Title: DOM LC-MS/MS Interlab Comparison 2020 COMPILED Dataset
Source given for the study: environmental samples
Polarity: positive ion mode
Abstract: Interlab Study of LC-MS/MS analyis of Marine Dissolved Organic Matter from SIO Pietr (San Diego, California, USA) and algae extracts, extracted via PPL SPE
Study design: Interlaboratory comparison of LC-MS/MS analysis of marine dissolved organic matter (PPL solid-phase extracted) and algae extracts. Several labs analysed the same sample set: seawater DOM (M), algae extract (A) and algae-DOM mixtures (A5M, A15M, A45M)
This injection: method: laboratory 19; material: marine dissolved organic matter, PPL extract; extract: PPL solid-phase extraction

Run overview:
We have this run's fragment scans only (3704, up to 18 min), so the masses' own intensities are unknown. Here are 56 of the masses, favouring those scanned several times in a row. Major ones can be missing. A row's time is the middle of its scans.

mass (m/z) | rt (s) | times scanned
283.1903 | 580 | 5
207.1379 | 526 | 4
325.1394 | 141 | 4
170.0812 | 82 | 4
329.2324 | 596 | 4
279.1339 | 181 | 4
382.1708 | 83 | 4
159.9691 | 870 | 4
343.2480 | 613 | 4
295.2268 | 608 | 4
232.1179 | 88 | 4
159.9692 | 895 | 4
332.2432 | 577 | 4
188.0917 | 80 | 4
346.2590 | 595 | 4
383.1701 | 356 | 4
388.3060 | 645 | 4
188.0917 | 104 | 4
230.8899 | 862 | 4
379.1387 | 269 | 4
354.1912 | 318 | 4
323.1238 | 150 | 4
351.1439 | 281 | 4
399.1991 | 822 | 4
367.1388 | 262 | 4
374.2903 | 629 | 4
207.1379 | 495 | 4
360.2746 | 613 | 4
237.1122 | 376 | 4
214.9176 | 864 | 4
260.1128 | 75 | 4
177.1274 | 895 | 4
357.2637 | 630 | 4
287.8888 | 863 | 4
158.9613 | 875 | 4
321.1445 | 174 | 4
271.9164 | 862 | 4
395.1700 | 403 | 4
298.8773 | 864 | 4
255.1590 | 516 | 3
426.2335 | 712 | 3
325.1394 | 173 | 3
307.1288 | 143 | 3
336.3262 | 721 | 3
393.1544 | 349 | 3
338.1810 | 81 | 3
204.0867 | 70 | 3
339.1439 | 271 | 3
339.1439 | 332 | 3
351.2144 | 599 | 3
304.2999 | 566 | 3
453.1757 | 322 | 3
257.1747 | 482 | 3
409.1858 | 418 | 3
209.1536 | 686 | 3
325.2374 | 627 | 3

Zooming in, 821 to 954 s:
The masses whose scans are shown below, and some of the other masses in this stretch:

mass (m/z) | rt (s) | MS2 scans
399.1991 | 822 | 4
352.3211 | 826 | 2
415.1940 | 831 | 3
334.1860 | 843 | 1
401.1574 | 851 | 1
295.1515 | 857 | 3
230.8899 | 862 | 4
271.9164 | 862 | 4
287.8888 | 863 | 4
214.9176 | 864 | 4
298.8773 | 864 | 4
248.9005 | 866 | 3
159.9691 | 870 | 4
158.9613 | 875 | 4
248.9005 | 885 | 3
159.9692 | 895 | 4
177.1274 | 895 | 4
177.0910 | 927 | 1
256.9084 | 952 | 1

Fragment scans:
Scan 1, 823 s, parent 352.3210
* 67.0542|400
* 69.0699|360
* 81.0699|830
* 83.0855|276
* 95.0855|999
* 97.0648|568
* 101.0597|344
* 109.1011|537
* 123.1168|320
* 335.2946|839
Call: The ion is C22H42NO2+. (p = 0.99).
Peak assignments:
  m/z 67.0542 C5H7+
  m/z 69.0699 C5H9+
  m/z 81.0699 C6H9+
  m/z 83.0855 C6H11+
  m/z 95.0855 C7H11+
  m/z 97.0648 C6H9O+
  m/z 101.0597 C5H9O2+
  m/z 109.1011 C8H13+
  m/z 123.1168 C9H15+
  m/z 335.2946 C22H39O2+ loss of NH3

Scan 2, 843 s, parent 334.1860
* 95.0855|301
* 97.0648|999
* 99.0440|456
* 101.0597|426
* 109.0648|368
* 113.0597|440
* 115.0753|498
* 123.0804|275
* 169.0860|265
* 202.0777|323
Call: C15H28NO7+; most likely C15H24O7 as [M+NH4]+. No structure assigned. (p = 0.89).
Peak assignments:
  m/z 95.0855 C7H11+
  m/z 97.0648 C6H9O+
  m/z 99.0440 C5H7O2+
  m/z 101.0597 C5H9O2+
  m/z 109.0648 C7H9O+
  m/z 113.0597 C6H9O2+
  m/z 115.0753 C6H11O2+
  m/z 169.0860 C9H13O3+

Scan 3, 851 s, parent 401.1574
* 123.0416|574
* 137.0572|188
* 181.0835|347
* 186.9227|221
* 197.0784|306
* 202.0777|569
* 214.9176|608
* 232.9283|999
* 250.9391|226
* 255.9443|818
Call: Unassigned.

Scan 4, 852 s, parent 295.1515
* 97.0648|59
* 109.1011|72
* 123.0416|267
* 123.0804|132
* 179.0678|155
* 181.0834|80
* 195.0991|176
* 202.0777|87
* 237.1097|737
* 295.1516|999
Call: C14H24NaO5+; most likely C14H24O5 as [M+Na]+. No structure assigned. (p = 0.75).
Peak assignments:
  m/z 97.0648 C6H9O+
  m/z 109.1011 C8H13+
  m/z 123.0416 C5H8NaO2+
  m/z 179.0678 C8H12NaO3+
  m/z 181.0834 C8H14NaO3+
  m/z 195.0991 C9H16NaO3+
  m/z 237.1097 C11H18NaO4+ loss of C3H6O
  m/z 295.1516 C14H24NaO5+ (precursor)

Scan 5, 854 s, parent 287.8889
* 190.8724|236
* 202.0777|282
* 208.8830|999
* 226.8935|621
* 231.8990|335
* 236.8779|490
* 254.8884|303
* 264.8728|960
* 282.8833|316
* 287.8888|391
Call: Likely inorganic or metal-containing ion. (p = 0.80)

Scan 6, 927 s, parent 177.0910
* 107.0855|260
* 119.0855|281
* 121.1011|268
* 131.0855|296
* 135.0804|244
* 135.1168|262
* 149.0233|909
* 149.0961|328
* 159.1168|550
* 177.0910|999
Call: The ion is C11H13O2+. (p = 1.00).
Peak assignments:
  m/z 107.0855 C8H11+ loss of C3H2O2
  m/z 119.0855 C9H11+ loss of C2H2O2
  m/z 131.0855 C10H11+ loss of CH2O2
  m/z 135.0804 C9H11O+ loss of C2H2O
  m/z 149.0961 C10H13O+ loss of CO
  m/z 177.0910 C11H13O2+ (precursor)

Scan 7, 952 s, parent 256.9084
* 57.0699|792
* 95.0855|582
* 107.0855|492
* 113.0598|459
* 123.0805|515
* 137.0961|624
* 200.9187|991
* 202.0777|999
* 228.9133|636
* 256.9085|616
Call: Neutral losses: CO to 228.9133.

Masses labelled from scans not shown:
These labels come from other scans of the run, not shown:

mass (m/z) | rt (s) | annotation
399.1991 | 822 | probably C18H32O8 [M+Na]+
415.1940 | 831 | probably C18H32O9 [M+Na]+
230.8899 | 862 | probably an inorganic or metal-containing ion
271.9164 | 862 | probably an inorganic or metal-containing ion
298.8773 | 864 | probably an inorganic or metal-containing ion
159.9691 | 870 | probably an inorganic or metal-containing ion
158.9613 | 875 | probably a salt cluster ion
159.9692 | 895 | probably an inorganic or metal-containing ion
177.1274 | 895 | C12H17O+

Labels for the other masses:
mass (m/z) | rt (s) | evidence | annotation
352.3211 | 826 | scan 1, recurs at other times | C22H42NO2+ (perhaps background, or a peak's tail)
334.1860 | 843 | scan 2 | probably C15H24O7 [M+NH4]+
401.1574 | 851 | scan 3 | unknown
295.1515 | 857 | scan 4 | probably C14H24O5 [M+Na]+
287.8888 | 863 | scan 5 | probably an inorganic or metal-containing ion
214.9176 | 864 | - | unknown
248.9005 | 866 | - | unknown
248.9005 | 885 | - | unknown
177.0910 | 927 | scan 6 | C11H13O2+
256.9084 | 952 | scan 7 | unknown